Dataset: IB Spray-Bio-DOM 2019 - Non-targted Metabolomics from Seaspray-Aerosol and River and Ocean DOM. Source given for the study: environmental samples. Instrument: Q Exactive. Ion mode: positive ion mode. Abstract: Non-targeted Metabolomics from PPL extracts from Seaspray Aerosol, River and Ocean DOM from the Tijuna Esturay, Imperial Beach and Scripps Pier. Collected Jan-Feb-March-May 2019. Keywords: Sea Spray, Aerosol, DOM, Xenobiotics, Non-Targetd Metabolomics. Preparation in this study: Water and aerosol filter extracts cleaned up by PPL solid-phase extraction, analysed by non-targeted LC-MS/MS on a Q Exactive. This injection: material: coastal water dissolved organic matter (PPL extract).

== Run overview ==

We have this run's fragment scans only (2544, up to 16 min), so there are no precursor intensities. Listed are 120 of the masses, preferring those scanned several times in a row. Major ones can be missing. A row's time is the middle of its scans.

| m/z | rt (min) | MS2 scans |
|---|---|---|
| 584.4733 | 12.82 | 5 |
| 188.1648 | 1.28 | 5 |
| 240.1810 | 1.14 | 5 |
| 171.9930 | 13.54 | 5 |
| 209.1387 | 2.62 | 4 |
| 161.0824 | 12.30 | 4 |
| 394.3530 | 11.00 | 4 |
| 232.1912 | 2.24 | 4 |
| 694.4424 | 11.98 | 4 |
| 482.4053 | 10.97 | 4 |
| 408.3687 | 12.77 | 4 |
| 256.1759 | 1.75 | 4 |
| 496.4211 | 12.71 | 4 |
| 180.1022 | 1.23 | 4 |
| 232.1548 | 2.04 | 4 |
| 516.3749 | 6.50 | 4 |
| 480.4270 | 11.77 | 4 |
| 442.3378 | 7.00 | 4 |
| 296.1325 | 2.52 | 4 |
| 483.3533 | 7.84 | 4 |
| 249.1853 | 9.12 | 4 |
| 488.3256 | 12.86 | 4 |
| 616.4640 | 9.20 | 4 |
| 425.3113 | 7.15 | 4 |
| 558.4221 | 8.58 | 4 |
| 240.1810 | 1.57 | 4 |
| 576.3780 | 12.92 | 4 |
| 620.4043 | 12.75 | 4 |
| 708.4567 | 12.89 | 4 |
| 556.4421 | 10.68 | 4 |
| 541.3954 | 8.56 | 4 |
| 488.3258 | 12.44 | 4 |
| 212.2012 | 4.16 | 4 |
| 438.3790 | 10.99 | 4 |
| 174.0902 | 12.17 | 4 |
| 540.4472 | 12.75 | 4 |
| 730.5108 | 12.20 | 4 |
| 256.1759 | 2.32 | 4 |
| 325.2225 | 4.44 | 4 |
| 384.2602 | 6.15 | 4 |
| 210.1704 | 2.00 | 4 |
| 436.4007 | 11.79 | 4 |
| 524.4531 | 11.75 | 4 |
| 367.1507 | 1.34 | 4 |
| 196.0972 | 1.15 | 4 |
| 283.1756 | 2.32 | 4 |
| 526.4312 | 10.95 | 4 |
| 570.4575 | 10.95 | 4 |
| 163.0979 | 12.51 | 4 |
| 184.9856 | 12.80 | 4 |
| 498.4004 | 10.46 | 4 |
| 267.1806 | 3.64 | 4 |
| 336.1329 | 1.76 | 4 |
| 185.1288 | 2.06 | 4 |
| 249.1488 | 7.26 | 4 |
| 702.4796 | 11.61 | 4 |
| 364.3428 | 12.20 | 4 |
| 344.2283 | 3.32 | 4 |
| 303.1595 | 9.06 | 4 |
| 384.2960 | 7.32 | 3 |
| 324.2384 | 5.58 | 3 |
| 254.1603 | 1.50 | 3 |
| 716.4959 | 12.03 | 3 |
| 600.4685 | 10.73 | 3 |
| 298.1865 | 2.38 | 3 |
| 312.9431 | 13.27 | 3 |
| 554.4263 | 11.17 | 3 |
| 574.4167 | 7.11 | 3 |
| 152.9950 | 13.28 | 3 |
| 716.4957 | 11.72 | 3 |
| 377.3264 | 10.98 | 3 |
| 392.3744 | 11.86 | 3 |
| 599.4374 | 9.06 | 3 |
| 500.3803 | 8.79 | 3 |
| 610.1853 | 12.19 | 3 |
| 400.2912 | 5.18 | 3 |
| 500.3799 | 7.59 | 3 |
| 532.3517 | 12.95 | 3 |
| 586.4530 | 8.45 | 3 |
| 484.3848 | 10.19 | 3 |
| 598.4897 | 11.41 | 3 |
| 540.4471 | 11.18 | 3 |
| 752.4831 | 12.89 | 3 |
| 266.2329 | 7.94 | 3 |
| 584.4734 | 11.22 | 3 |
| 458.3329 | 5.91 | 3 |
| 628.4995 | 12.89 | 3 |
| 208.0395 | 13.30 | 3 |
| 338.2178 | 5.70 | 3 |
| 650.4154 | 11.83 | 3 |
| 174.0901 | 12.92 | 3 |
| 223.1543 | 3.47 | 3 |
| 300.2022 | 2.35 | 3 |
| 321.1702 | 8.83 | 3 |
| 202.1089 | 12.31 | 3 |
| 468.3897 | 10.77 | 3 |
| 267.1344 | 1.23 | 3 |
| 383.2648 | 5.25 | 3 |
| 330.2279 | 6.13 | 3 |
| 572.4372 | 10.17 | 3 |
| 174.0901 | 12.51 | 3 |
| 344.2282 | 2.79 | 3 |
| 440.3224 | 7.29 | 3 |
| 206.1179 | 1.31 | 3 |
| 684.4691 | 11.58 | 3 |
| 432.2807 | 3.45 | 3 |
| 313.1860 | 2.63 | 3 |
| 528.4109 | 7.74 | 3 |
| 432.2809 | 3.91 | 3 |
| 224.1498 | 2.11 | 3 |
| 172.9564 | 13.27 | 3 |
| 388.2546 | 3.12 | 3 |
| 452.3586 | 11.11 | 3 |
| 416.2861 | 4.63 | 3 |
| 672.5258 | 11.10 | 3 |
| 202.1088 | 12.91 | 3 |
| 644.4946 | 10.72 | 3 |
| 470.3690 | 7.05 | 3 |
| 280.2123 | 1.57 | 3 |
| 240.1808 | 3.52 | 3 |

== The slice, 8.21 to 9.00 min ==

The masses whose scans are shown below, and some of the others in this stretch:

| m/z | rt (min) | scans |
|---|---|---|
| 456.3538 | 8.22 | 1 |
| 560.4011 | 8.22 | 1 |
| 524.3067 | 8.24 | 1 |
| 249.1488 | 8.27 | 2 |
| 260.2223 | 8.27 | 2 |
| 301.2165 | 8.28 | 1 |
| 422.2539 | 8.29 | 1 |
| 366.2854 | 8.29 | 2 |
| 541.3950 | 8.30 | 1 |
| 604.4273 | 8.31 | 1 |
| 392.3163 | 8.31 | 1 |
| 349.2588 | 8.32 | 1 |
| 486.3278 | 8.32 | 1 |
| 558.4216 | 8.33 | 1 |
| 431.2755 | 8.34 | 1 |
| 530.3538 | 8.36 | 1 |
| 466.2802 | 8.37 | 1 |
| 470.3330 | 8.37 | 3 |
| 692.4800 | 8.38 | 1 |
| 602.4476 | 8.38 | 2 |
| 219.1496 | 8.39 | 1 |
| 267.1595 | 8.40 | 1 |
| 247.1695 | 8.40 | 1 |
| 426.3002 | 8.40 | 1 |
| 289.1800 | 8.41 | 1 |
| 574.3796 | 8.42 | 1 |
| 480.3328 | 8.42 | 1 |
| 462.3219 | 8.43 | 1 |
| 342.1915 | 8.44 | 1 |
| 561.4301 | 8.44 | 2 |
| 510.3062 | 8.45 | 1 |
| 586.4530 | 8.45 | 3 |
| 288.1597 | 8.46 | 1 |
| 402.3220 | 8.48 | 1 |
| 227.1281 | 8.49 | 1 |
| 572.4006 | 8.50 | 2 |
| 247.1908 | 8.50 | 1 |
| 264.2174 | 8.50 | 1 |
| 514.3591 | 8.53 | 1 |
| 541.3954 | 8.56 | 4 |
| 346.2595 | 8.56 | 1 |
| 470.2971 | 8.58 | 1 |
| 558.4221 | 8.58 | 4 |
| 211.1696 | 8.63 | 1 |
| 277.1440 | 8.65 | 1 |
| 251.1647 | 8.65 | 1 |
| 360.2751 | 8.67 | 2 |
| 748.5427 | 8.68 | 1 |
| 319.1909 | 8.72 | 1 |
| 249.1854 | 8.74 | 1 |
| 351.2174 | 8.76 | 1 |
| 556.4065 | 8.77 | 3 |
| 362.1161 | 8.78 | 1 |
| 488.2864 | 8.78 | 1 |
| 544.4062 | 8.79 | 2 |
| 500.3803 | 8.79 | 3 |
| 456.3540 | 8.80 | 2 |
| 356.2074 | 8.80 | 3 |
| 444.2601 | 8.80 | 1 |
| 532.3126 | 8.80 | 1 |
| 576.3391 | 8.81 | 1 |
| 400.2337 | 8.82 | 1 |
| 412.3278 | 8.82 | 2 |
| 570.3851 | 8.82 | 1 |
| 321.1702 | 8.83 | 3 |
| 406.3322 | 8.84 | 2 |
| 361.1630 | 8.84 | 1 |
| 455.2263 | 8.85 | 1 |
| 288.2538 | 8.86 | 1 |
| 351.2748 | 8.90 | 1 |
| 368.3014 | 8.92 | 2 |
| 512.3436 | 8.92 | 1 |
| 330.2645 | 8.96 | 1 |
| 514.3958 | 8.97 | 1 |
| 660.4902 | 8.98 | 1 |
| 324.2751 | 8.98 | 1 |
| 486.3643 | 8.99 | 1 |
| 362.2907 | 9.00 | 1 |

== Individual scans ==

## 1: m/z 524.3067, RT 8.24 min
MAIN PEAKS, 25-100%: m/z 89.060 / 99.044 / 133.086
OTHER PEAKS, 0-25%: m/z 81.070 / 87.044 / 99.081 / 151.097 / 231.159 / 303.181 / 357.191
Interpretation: Ion C24H46NO11+, likely [M+NH4]+ of C24H42O11; structure open. (p = 0.99).
Annotated peaks: 81.070 = C6H9+ | 87.044 = C4H7O2+ | 89.060 = C4H9O2+ | 99.044 = C5H7O2+ | 99.081 = C6H11O+ | 231.159 = C12H23O4+ | 303.181 = C15H27O6+

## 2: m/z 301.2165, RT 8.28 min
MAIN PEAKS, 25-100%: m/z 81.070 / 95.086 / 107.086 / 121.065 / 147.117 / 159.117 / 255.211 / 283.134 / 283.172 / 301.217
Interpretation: The ion is C20H29O2+. (p = 1.00).
Annotated peaks: 81.070 = C6H9+ | 95.086 = C7H11+ | 107.086 = C8H11+ | 121.065 = C8H9O+ | 147.117 = C11H15+ | 159.117 = C12H15+ | 255.211 = C19H27+ (loss of CH2O2) | 301.217 = C20H29O2+ (precursor)

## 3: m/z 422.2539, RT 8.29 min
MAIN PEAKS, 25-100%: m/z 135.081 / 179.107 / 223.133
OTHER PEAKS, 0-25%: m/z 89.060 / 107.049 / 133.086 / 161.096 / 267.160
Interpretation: The ion is C23H36NO6+. (p = 1.00).
Annotated peaks: 107.049 = C7H7O+ | 135.081 = C9H11O+ | 179.107 = C11H15O2+ | 223.133 = C13H19O3+ | 267.160 = C15H23O4+

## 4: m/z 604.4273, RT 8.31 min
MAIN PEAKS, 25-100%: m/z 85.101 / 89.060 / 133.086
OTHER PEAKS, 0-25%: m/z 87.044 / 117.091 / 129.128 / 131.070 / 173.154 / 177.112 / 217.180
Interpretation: Ion C28H62NO12+, likely [M+NH4]+ of C28H58O12; structure open. (p = 0.99).
Annotated peaks: 85.101 = C6H13+ | 87.044 = C4H7O2+ | 89.060 = C4H9O2+ | 117.091 = C6H13O2+ | 129.128 = C8H17O+ | 173.154 = C10H21O2+ | 177.112 = C8H17O4+ | 217.180 = C12H25O3+
Possible structures for C28H58O12 [M+NH4]+ (probability): CCCCCCOCCOCCOCCOCCOCCOCCOCCOCCOCCOCCOCCO (0.49) | CCC(C)CCOCCOCCOCCOCCOCCOCCOCCOCCOCCOCCOCCO (in silico) (0.04) | not listed (0.47)

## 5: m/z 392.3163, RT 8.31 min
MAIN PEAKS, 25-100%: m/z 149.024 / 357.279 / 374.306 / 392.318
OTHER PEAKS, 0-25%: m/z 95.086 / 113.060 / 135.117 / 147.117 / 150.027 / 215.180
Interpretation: Tentatively CC(CCC(=O)O)C1CCC2C3C(O)CC4CC(N)CCC4(C)C3CCC12C or a related isomer (C24H41NO3, [M+H]+). (p = 0.51).
Annotated peaks: 95.086 = C7H11+ | 113.060 = C6H9O2+ | 135.117 = C10H15+ | 147.117 = C11H15+ | 149.024 = C8H5O3+ | 215.180 = C16H23+ | 357.279 = C24H37O2+ (loss of H2O + NH3) | 374.306 = C24H40NO2+ (loss of H2O) | 392.318 = C24H42NO3+ (precursor)
Possible structures for C24H41NO3 [M+H]+ (probability): CC(CCC(=O)O)C1CCC2C3C(O)CC4CC(N)CCC4(C)C3CCC12C (0.12) | CC(CCC(=O)O)C1CCC2C3CCC4CC(N)CCC4(C)C3CC(O)C12C (0.08) | not listed (0.80)

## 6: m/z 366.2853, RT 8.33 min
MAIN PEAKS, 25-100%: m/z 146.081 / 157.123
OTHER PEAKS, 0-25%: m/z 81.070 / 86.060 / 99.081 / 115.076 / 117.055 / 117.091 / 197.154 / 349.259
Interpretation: The ion is C18H40NO6+. (p = 0.93).
Annotated peaks: 81.070 = C6H9+ | 99.081 = C6H11O+ | 115.076 = C6H11O2+ | 117.055 = C5H9O3+ | 117.091 = C6H13O2+ | 157.123 = C9H17O2+ | 197.154 = C12H21O2+ | 349.259 = C18H37O6+ (loss of NH3)

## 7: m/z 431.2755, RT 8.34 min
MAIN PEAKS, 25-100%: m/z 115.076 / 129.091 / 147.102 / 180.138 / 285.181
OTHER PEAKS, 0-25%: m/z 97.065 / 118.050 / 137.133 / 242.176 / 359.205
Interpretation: Ion C21H39N2O7+, likely [M+H]+ of C21H38N2O7; structure open. (p = 0.93).
Annotated peaks: 97.065 = C6H9O+ | 115.076 = C6H11O2+ | 118.050 = C4H8NO3+ | 129.091 = C7H13O2+ | 137.133 = C10H17+ | 147.102 = C7H15O3+ | 180.138 = C11H18NO+ | 242.176 = C13H24NO3+ | 285.181 = C14H25N2O4+

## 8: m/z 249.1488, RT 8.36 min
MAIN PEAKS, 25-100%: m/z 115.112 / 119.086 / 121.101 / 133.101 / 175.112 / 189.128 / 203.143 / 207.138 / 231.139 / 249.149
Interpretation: The ion is C15H21O3+. (p = 1.00).
Annotated peaks: 115.112 = C7H15O+ | 119.086 = C9H11+ | 121.101 = C9H13+ | 175.112 = C12H15O+ (loss of C3H6O2) | 189.128 = C13H17O+ (loss of C2H4O2) | 203.143 = C14H19O+ (loss of CH2O2) | 207.138 = C13H19O2+ (loss of C2H2O) | 231.139 = C15H19O2+ (loss of H2O) | 249.149 = C15H21O3+ (precursor)

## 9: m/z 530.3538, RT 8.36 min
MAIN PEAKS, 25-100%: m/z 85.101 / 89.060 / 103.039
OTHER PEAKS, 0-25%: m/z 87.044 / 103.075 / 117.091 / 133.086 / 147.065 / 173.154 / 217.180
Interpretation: Ion C24H52NO11+, likely [M+NH4]+ of C24H48O11; structure open. (p = 0.99).
Annotated peaks: 85.101 = C6H13+ | 87.044 = C4H7O2+ | 89.060 = C4H9O2+ | 103.039 = C4H7O3+ | 103.075 = C5H11O2+ | 117.091 = C6H13O2+ | 147.065 = C6H11O4+ | 173.154 = C10H21O2+ | 217.180 = C12H25O3+
Possible structures for C24H48O11 [M+NH4]+ (probability): CCCCCCOCCOCCOCCOCCOCCOCCOCCOCCOCC(=O)O (0.43) | not listed (0.57)

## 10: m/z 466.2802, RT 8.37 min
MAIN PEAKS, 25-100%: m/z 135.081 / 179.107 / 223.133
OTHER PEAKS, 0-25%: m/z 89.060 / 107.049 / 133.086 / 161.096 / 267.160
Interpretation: The ion is C25H40NO7+. (p = 1.00).
Annotated peaks: 107.049 = C7H7O+ | 135.081 = C9H11O+ | 161.096 = C11H13O+ | 179.107 = C11H15O2+ | 223.133 = C13H19O3+ | 267.160 = C15H23O4+

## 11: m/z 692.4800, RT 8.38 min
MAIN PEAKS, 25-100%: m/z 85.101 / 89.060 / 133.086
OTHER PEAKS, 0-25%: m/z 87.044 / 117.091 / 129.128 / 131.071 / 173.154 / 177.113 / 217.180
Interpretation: Ion C32H70NO14+, likely [M+NH4]+ of C32H66O14; structure open. (p = 0.92).
Annotated peaks: 85.101 = C6H13+ | 87.044 = C4H7O2+ | 89.060 = C4H9O2+ | 117.091 = C6H13O2+ | 129.128 = C8H17O+ | 131.071 = C6H11O3+ | 173.154 = C10H21O2+ | 177.113 = C8H17O4+ | 217.180 = C12H25O3+
Possible structures for C32H66O14 [M+NH4]+ (probability): CCCCCCOCCOCCOCCOCCOCCOCCOCCOCCOCCOCCOCCOCCOCCO (in silico) (0.16) | not listed (0.84)

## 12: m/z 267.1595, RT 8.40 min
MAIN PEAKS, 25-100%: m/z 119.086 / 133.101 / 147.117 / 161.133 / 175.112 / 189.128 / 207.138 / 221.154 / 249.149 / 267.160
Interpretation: The ion is C15H23O4+. (p = 1.00).
Annotated peaks: 119.086 = C9H11+ | 147.117 = C11H15+ | 161.133 = C12H17+ | 175.112 = C12H15O+ (loss of C3H8O3) | 189.128 = C13H17O+ (loss of C2H6O3) | 207.138 = C13H19O2+ (loss of C2H4O2) | 221.154 = C14H21O2+ (loss of CH2O2) | 249.149 = C15H21O3+ (loss of H2O) | 267.160 = C15H23O4+ (precursor)

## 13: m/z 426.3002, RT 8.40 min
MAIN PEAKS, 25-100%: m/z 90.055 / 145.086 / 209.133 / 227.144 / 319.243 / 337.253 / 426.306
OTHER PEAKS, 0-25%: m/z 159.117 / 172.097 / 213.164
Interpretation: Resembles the [M+H-2H2O]+ spectrum of Ala-DCA (CC(NC(=O)CCC(C)C1CCC2C3CCC4CC(O)CCC4(C)C3CC(O)C12C)C(=O)O, m/z 428.3159); the precursor differs by -H2. That gives C27H40NO3+. The scaffold is a hypothesis.
Annotated peaks: 90.055 = C3H8NO2+ | 159.117 = C12H15+ | 172.097 = C8H14NO3+ | 209.133 = C16H17+ | 213.164 = C16H21+ | 227.144 = C16H19O+ | 319.243 = C24H31+ | 337.253 = C24H33O+ (loss of C3H7NO2) | 426.306 = C27H40NO3+ (precursor)

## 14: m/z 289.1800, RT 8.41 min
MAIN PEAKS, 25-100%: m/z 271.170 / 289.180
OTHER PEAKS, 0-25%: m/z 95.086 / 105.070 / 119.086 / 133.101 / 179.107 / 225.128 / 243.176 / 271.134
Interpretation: The ion is C18H25O3+. (p = 0.99).
Annotated peaks: 95.086 = C7H11+ | 105.070 = C8H9+ | 119.086 = C9H11+ | 179.107 = C11H15O2+ | 225.128 = C16H17O+ | 243.176 = C17H23O+ (loss of CH2O2) | 271.170 = C18H23O2+ (loss of H2O) | 289.180 = C18H25O3+ (precursor)

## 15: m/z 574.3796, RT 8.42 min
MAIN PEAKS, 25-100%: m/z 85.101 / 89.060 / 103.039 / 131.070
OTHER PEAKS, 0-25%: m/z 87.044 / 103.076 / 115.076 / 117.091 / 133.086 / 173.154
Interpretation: Ion C26H56NO12+, likely [M+NH4]+ of C26H52O12; structure open. (p = 0.97). Likely class: Carboxylic acids and derivatives.
Annotated peaks: 85.101 = C6H13+ | 87.044 = C4H7O2+ | 89.060 = C4H9O2+ | 103.039 = C4H7O3+ | 103.076 = C5H11O2+ | 115.076 = C6H11O2+ | 117.091 = C6H13O2+ | 131.070 = C6H11O3+ | 173.154 = C10H21O2+
Possible structures for C26H52O12 [M+NH4]+ (probability): CCCCCCOCCOCCOCCOCCOCCOCCOCCOCCOCCOCC(=O)O (0.42) | not listed (0.58)

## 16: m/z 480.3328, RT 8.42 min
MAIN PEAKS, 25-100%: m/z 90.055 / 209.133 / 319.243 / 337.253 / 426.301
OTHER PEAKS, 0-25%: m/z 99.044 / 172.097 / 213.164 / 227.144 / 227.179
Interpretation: [M+H]+ of Ala-CA (C27H45NO6); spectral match. C12(C)C(O)CC3C(C(O)CC4CC(O)CCC43C)C1CCC2C(C)CCC(=O)NC(C)C(=O)O.
Annotated peaks: 90.055 = C3H8NO2+ | 172.097 = C8H14NO3+ | 209.133 = C16H17+ | 213.164 = C16H21+ | 227.144 = C16H19O+ | 227.179 = C17H23+ | 319.243 = C24H31+ | 337.253 = C24H33O+ | 426.301 = C27H40NO3+ (loss of 3 H2O)

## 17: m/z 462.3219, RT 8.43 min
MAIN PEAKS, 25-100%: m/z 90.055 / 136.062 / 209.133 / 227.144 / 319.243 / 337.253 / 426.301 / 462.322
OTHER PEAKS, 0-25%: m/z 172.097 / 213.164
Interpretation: Appears at about the same time as scan 16, and the two masses fit one molecule, C27H45NO6, as [M+H]+ there and [M+H-H2O]+ here. Level 2: Ala-CA | C27H45NO6 | [M+H-H2O]+ | C12(C)CCC(O)CC1CC(O)C1C2CC(O)C2(C)C(C(C)CCC(=O)NC(C)C(=O)O)CCC12.
Annotated peaks: 90.055 = C3H8NO2+ | 172.097 = C8H14NO3+ | 209.133 = C16H17+ | 213.164 = C16H21+ | 227.144 = C16H19O+ | 319.243 = C24H31+ | 337.253 = C24H33O+ | 426.301 = C27H40NO3+ (loss of 2 H2O) | 462.322 = C27H44NO5+ (precursor)

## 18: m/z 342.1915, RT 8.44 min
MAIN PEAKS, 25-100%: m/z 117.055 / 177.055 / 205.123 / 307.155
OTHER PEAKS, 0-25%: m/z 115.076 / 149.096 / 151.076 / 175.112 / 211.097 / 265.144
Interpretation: Ion C17H28NO6+, likely [M+NH4]+ of C17H24O6; structure open. (p = 0.99).
Annotated peaks: 117.055 = C5H9O3+ | 151.076 = C9H11O2+ | 175.112 = C12H15O+ | 177.055 = C10H9O3+ | 205.123 = C13H17O2+ | 265.144 = C15H21O4+ (loss of C2H7NO2) | 307.155 = C17H23O5+ (loss of H2O + NH3)

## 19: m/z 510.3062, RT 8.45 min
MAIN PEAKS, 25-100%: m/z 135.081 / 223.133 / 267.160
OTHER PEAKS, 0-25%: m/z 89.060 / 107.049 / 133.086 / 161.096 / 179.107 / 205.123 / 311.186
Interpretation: Ion C27H44NO8+, likely [M+NH4]+ of C27H40O8; structure open. (p = 0.98).
Annotated peaks: 107.049 = C7H7O+ | 135.081 = C9H11O+ | 161.096 = C11H13O+ | 179.107 = C11H15O2+ | 223.133 = C13H19O3+ | 267.160 = C15H23O4+ | 311.186 = C17H27O5+
Possible structures for C27H40O8 [M+NH4]+ (probability): CC(C)(c1ccc(OCCOCCOCCO)cc1)c1ccc(OCCOCCOCCO)cc1 (0.25) | CC(C)(c1ccc(OCCOCCO)cc1)c1ccc(OCCOCCOCCOCCO)cc1 (in silico) (0.08) | CCC(c1ccc(OCCOCCOCCO)cc1)c1ccc(OCCOCCOCCO)cc1 (0.04) | not listed (0.63)

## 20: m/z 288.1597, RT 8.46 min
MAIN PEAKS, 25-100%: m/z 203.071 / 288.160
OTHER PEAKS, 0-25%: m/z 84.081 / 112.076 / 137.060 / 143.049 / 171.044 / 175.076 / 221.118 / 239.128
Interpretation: The ion is C17H22NO3+. (p = 1.00).
Annotated peaks: 112.076 = C6H10NO+ | 137.060 = C8H9O2+ | 143.049 = C10H7O+ | 171.044 = C11H7O2+ | 175.076 = C11H11O2+ | 203.071 = C12H11O3+ (loss of C5H11N) | 288.160 = C17H22NO3+ (precursor)

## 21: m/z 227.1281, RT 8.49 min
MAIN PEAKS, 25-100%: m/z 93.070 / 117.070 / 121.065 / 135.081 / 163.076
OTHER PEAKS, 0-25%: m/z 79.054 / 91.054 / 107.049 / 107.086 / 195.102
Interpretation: The ion is C12H19O4+. (p = 1.00).
Annotated peaks: 79.054 = C6H7+ | 91.054 = C7H7+ | 93.070 = C7H9+ | 107.049 = C7H7O+ | 107.086 = C8H11+ | 117.070 = C9H9+ | 121.065 = C8H9O+ | 135.081 = C9H11O+ (loss of C3H8O3) | 163.076 = C10H11O2+ | 195.102 = C11H15O3+ (loss of CH4O)

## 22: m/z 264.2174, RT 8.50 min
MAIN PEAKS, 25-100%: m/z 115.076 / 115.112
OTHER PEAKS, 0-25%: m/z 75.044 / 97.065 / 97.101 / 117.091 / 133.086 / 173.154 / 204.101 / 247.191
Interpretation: Ion C13H30NO4+, likely [M+NH4]+ of C13H26O4; structure open. (p = 0.98).
Annotated peaks: 75.044 = C3H7O2+ | 97.065 = C6H9O+ | 97.101 = C7H13+ | 115.076 = C6H11O2+ | 115.112 = C7H15O+ | 117.091 = C6H13O2+ | 173.154 = C10H21O2+ (loss of C3H9NO2) | 247.191 = C13H27O4+ (loss of NH3)

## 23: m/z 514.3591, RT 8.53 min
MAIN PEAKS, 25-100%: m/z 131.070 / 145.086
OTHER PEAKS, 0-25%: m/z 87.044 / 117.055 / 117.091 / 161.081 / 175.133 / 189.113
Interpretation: Ion C24H52NO10+, likely [M+NH4]+ of C24H48O10; structure open. (p = 0.93).
Annotated peaks: 117.055 = C5H9O3+ | 117.091 = C6H13O2+ | 131.070 = C6H11O3+ | 145.086 = C7H13O3+ | 189.113 = C9H17O4+
Possible structures for C24H48O10 [M+NH4]+ (probability): CC(O)COC(C)COC(C)COC(C)COC(C)COC(C)COC(C)COC(C)C(=O)O (in silico) (0.13) | CC(O)COC(C)COC(C)COC(C)COC(C)COC(C)COC(C)COCCC(=O)O (0.10) | CC(O)COC(C)COC(C)COC(C)C(=O)OC(C)COC(C)COC(C)COC(C)CO (0.04) | not listed (0.73)

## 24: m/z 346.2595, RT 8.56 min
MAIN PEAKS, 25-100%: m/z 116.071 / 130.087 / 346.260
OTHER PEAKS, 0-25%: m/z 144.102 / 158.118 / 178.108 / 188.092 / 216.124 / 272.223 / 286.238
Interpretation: Best ion formula, uncertain: C18H36NO5+. (p = 0.61).
Annotated peaks: 116.071 = C5H10NO2+ | 130.087 = C6H12NO2+ | 144.102 = C7H14NO2+ | 158.118 = C8H16NO2+ | 178.108 = C7H16NO4+ | 188.092 = C8H14NO4+ | 216.124 = C10H18NO4+ | 272.223 = C15H30NO3+ (loss of C3H6O2) | 346.260 = C18H36NO5+ (precursor)

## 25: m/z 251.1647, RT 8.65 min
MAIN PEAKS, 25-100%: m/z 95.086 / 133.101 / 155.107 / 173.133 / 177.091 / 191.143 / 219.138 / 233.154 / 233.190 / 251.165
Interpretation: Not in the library, but it fragments like Rupestonic acid (C=C(C(=O)O)C1CCC(C)C2CC(=O)C(C)=C2C1) offset by +2.0157 = +H2. Likely C15H22O3, observed as [M+H]+. The link is tentative.
Annotated peaks: 95.086 = C7H11+ | 155.107 = C9H15O2+ (loss of C6H8O) | 173.133 = C13H17+ (loss of C2H6O3) | 177.091 = C11H13O2+ (loss of C4H10O) | 191.143 = C13H19O+ (loss of C2H4O2) | 233.154 = C15H21O2+ (loss of H2O) | 251.165 = C15H23O3+ (precursor)

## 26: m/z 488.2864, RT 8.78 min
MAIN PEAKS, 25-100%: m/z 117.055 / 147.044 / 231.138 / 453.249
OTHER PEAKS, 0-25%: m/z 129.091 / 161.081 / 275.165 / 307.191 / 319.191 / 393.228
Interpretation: Ion C24H42NO9+, likely [M+NH4]+ of C24H38O9; structure open. (p = 0.90).
Annotated peaks: 117.055 = C5H9O3+ | 129.091 = C7H13O2+ | 147.044 = C9H7O2+ | 161.081 = C7H13O4+ | 231.138 = C15H19O2+ | 307.191 = C18H27O4+ | 393.228 = C22H33O6+ | 453.249 = C24H37O8+ (loss of H2O + NH3)

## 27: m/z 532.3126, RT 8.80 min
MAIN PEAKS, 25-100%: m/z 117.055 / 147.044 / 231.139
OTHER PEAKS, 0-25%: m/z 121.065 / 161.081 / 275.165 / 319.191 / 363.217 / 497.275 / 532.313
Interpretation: Ion C26H46NO10+, likely [M+NH4]+ of C26H42O10; structure open. (p = 0.95).
Annotated peaks: 117.055 = C5H9O3+ | 121.065 = C8H9O+ | 147.044 = C9H7O2+ | 161.081 = C7H13O4+ | 231.139 = C15H19O2+ | 275.165 = C17H23O3+ | 497.275 = C26H41O9+ (loss of H2O + NH3) | 532.313 = C26H46NO10+ (precursor)

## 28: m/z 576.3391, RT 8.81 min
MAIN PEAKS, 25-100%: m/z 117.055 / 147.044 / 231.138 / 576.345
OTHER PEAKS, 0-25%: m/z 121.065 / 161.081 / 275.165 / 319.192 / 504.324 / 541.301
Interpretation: Ion C28H50NO11+, likely [M+NH4]+ of C28H46O11; structure open. (p = 0.95).
Annotated peaks: 117.055 = C5H9O3+ | 121.065 = C8H9O+ | 147.044 = C9H7O2+ | 161.081 = C7H13O4+ | 231.138 = C15H19O2+ | 275.165 = C17H23O3+ | 541.301 = C28H45O10+ (loss of H2O + NH3) | 576.345 = C28H50NO11+ (precursor)

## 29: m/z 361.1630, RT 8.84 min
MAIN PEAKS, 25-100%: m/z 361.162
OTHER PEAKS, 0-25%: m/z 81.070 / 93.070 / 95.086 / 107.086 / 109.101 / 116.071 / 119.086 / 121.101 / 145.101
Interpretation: The ion is C18H26NaO6+. This ion alone may not settle the call. (p = 0.91).
Annotated peaks: 81.070 = C6H9+ | 93.070 = C7H9+ | 95.086 = C7H11+ | 107.086 = C8H11+ | 109.101 = C8H13+ | 119.086 = C9H11+ | 121.101 = C9H13+ | 145.101 = C11H13+ | 361.162 = C18H26NaO6+ (precursor)

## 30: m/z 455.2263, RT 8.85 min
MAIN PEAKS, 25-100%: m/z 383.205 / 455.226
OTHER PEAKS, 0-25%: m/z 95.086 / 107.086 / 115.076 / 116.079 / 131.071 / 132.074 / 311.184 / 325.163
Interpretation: Best ion formula, uncertain: C21H36NaO9+. (p = 0.56).
Annotated peaks: 95.086 = C7H11+ | 107.086 = C8H11+ | 115.076 = C6H11O2+ | 131.071 = C6H11O3+ | 311.184 = C15H28NaO5+ | 325.163 = C15H26NaO6+ | 383.205 = C18H32NaO7+ (loss of C3H4O2) | 455.226 = C21H36NaO9+ (precursor)

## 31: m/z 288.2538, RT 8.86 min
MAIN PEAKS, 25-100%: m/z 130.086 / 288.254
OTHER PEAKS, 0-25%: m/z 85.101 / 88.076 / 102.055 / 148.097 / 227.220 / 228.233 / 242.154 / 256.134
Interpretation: Ion C16H34NO3+, likely [M+H]+ of C16H33NO3; structure open. (p = 0.81).
Annotated peaks: 85.101 = C6H13+ | 88.076 = C4H10NO+ | 102.055 = C4H8NO2+ | 130.086 = C6H12NO2+ | 148.097 = C6H14NO3+ | 228.233 = C14H30NO+ (loss of C2H4O2) | 288.254 = C16H34NO3+ (precursor)

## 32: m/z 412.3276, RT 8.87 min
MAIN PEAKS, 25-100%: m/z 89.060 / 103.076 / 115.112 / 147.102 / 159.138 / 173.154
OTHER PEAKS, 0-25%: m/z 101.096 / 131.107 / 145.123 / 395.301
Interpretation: Ion C20H46NO7+, likely [M+NH4]+ of C20H42O7; structure open. (p = 0.87).
Annotated peaks: 89.060 = C4H9O2+ | 101.096 = C6H13O+ | 103.076 = C5H11O2+ | 115.112 = C7H15O+ | 131.107 = C7H15O2+ | 145.123 = C8H17O2+ | 147.102 = C7H15O3+ | 159.138 = C9H19O2+ | 173.154 = C10H21O2+ | 395.301 = C20H43O7+ (loss of NH3)

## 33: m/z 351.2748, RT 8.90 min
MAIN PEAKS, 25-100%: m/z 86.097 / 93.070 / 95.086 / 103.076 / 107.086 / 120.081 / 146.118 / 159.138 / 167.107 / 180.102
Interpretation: By mass alone: 159.138 C9H19O2+, 146.118 C7H16NO2+, 120.081 C8H10N+, 107.086 C8H11+, 103.076 C5H11O2+, 95.086 C7H11+, 93.070 C7H9+, 86.097 C5H12N+.

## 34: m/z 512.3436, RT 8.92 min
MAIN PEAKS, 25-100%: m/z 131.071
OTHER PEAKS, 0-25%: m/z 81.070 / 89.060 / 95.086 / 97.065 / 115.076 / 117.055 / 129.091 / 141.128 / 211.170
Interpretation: Best ion formula, uncertain: C24H50NO10+. A better scan would help confirm this. (p = 0.74).
Annotated peaks: 89.060 = C4H9O2+ | 95.086 = C7H11+ | 97.065 = C6H9O+ | 115.076 = C6H11O2+ | 117.055 = C5H9O3+ | 129.091 = C7H13O2+ | 131.071 = C6H11O3+ | 211.170 = C13H23O2+
Possible structures for C24H46O10 [M+NH4]+ (probability): bis[2-[2-(2-butoxyethoxy)ethoxy]ethyl] butanedioate, CCCCOCCOCCOCCOC(=O)CCC(=O)OCCOCCOCCOCCCC (0.13) | CCCCCCCCCCCCOC1CC(O)C(OC2OC(CO)C(O)C(O)C2O)C(CO)O1 (0.08) | CCCCCCCCCCC(C)OC1CC(O)C(OC2OC(CO)C(O)C(O)C2O)C(CO)O1 (0.06) | CCCCCCCCCCCCOC1OC(CO)C(OC2CC(O)C(O)C(CO)O2)C(O)C1O (0.05) | CCCCCCCCCCCCOC1OC(CO)C(OC2OC(CO)C(O)C(O)C2O)CC1O (0.04) | not listed (0.64)

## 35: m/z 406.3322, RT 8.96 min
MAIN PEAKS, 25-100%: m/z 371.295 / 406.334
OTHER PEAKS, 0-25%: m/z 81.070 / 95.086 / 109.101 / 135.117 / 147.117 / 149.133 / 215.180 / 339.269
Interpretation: The ion is C25H44NO3+. (p = 1.00).
Annotated peaks: 81.070 = C6H9+ | 95.086 = C7H11+ | 109.101 = C8H13+ | 135.117 = C10H15+ | 147.117 = C11H15+ | 149.133 = C11H17+ | 215.180 = C16H23+ | 339.269 = C24H35O+ | 371.295 = C25H39O2+ (loss of H2O + NH3) | 406.334 = C25H44NO3+ (precursor)

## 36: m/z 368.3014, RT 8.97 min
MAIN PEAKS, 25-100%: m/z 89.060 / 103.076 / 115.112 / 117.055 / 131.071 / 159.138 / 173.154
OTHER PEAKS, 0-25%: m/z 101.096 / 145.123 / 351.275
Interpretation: Ion C18H42NO6+, likely [M+NH4]+ of C18H38O6; structure open. (p = 0.88). Likely class: Organooxygen compounds.
Annotated peaks: 89.060 = C4H9O2+ | 101.096 = C6H13O+ | 103.076 = C5H11O2+ | 115.112 = C7H15O+ | 117.055 = C5H9O3+ | 131.071 = C6H11O3+ | 145.123 = C8H17O2+ | 159.138 = C9H19O2+ | 173.154 = C10H21O2+ | 351.275 = C18H39O6+ (loss of NH3)

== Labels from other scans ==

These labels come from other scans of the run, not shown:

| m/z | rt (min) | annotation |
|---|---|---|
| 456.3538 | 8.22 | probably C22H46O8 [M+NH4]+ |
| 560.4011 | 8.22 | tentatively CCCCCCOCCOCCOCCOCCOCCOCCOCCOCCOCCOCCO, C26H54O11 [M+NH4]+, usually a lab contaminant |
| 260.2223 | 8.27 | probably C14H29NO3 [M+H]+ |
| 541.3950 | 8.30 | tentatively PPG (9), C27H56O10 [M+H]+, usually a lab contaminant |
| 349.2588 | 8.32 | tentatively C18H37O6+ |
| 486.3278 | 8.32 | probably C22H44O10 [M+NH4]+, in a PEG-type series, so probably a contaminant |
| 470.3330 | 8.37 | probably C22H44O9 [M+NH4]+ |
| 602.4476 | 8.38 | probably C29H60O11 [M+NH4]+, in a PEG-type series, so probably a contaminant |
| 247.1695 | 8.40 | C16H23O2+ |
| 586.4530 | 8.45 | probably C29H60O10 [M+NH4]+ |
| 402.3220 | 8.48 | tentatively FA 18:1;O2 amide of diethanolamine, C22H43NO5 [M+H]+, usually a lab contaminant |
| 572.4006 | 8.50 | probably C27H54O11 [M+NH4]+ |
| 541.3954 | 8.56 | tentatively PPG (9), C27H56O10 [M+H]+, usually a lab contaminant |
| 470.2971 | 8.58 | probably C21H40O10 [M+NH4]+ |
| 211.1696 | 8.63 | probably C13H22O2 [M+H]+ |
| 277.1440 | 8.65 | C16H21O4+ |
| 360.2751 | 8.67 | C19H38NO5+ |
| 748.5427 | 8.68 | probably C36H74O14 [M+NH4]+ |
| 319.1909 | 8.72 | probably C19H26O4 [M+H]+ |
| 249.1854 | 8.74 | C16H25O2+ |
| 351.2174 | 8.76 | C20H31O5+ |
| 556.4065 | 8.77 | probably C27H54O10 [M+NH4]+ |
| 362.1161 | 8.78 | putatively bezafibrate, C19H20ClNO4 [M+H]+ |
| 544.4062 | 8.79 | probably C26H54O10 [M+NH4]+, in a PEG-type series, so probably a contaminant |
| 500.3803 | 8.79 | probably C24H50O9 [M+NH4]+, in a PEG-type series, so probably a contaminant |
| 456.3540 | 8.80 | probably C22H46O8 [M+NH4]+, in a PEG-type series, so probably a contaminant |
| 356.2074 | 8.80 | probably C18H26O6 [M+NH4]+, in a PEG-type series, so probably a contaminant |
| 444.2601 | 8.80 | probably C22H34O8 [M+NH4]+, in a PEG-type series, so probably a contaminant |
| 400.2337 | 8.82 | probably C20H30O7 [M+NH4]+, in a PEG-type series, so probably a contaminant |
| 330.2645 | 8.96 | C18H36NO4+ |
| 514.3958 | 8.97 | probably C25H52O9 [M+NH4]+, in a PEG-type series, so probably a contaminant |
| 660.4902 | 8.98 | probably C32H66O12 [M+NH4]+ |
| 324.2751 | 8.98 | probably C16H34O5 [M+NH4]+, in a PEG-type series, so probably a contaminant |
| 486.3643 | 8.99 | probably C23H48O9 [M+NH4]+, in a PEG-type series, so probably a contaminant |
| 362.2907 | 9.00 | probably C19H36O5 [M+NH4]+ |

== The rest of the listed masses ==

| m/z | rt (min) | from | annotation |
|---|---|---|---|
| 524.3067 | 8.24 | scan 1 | probably C24H42O11 [M+NH4]+ |
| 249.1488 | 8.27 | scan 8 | C15H21O3+ |
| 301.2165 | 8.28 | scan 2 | C20H29O2+ |
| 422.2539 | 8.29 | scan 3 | C23H36NO6+ |
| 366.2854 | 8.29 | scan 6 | C18H40NO6+ |
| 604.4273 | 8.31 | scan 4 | probably C28H58O12 [M+NH4]+, in a PEG-type series, so probably a contaminant |
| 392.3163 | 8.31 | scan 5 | tentatively CC(CCC(=O)O)C1CCC2C3C(O)CC4CC(N)CCC4(C)C3CCC12C or an isomer, C24H41NO3 [M+H]+ |
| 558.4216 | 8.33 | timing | probably [M+NH4]+ of the molecule that gives 541.3950 (tentatively PPG (9)), usually a lab contaminant |
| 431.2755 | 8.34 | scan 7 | probably C21H38N2O7 [M+H]+ |
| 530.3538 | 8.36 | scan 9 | probably C24H48O11 [M+NH4]+, in a PEG-type series, so probably a contaminant |
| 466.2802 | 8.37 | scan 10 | C25H40NO7+ |
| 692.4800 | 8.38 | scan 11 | probably C32H66O14 [M+NH4]+, in a PEG-type series, so probably a contaminant |
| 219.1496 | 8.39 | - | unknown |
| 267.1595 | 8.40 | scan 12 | C15H23O4+ |
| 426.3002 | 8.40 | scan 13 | C27H40NO3+ |
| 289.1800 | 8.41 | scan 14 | C18H25O3+ |
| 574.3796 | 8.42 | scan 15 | probably C26H52O12 [M+NH4]+, in a PEG-type series, so probably a contaminant |
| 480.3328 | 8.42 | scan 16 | putatively Ala-CA, C27H45NO6 [M+H]+ |
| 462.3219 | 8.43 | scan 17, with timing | probably [M+H-H2O]+ of the molecule that gives 480.3328 (putatively Ala-CA) |
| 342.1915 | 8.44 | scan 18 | probably C17H24O6 [M+NH4]+ |
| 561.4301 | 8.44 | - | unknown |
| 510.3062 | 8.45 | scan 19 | probably C27H40O8 [M+NH4]+ |
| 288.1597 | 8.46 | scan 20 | C17H22NO3+ |
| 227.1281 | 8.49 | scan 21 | C12H19O4+ |
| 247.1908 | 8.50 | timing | probably [M+H]+ of the molecule that gives 264.2174 (C13H26O4) |
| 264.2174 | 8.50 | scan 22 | probably C13H26O4 [M+NH4]+ |
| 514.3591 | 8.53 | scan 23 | probably C24H48O10 [M+NH4]+ |
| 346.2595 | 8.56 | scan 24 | tentatively C18H36NO5+ |
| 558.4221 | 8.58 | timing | probably [M+NH4]+ of the molecule that gives 541.3954 (tentatively PPG (9)), usually a lab contaminant |
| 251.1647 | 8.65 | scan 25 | probably C15H22O3 [M+H]+ |
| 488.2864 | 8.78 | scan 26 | probably C24H38O9 [M+NH4]+, in a PEG-type series, so probably a contaminant |
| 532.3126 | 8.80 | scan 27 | probably C26H42O10 [M+NH4]+, in a PEG-type series, so probably a contaminant |
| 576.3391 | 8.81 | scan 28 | probably C28H46O11 [M+NH4]+, in a PEG-type series, so probably a contaminant |
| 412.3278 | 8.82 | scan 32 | probably C20H42O7 [M+NH4]+, in a PEG-type series, so probably a contaminant |
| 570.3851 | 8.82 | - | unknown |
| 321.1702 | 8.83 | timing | probably [M+H-H2O]+ of the molecule that gives 356.2074 (C18H26O6), in a PEG-type series, so probably a contaminant |
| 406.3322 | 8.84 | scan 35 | C25H44NO3+ |
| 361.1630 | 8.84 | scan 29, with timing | probably [M+Na]+ of the molecule that gives 356.2074 (C18H26O6), in a PEG-type series, so probably a contaminant |
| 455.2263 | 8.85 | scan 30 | tentatively C21H36NaO9+ |
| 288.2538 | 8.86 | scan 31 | probably C16H33NO3 [M+H]+ |
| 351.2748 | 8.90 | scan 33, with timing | probably [M+H]+ of the molecule that gives 368.3014 (C18H38O6), in a PEG-type series, so probably a contaminant |
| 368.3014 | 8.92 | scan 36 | probably C18H38O6 [M+NH4]+, in a PEG-type series, so probably a contaminant |
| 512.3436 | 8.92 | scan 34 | tentatively C24H50NO10+ |

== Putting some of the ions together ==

- At 8.30 min, 2 masses probably come from one molecule, tentatively PPG (9) (C27H56O10), usually a lab contaminant: 541.3950 [M+H]+ and 558.4216 [M+NH4]+.
- At 8.42 min, 2 masses probably come from one molecule, putatively Ala-CA (C27H45NO6): 480.3328 [M+H]+ and 462.3219 [M+H-H2O]+.
- At 8.50 min, 2 masses probably come from one molecule, C13H26O4: 264.2174 [M+NH4]+ and 247.1908 [M+H]+.
- At 8.56 min, 2 masses probably come from one molecule, tentatively PPG (9) (C27H56O10), usually a lab contaminant: 541.3954 [M+H]+ and 558.4221 [M+NH4]+.
- At 8.80 min, 3 masses probably come from one molecule, C18H26O6, in a PEG-type series, so probably a contaminant: 356.2074 [M+NH4]+, 361.1630 [M+Na]+ and 321.1702 [M+H-H2O]+.
- At 8.92 min, 2 masses probably come from one molecule, C18H38O6, in a PEG-type series, so probably a contaminant: 368.3014 [M+NH4]+ and 351.2748 [M+H]+.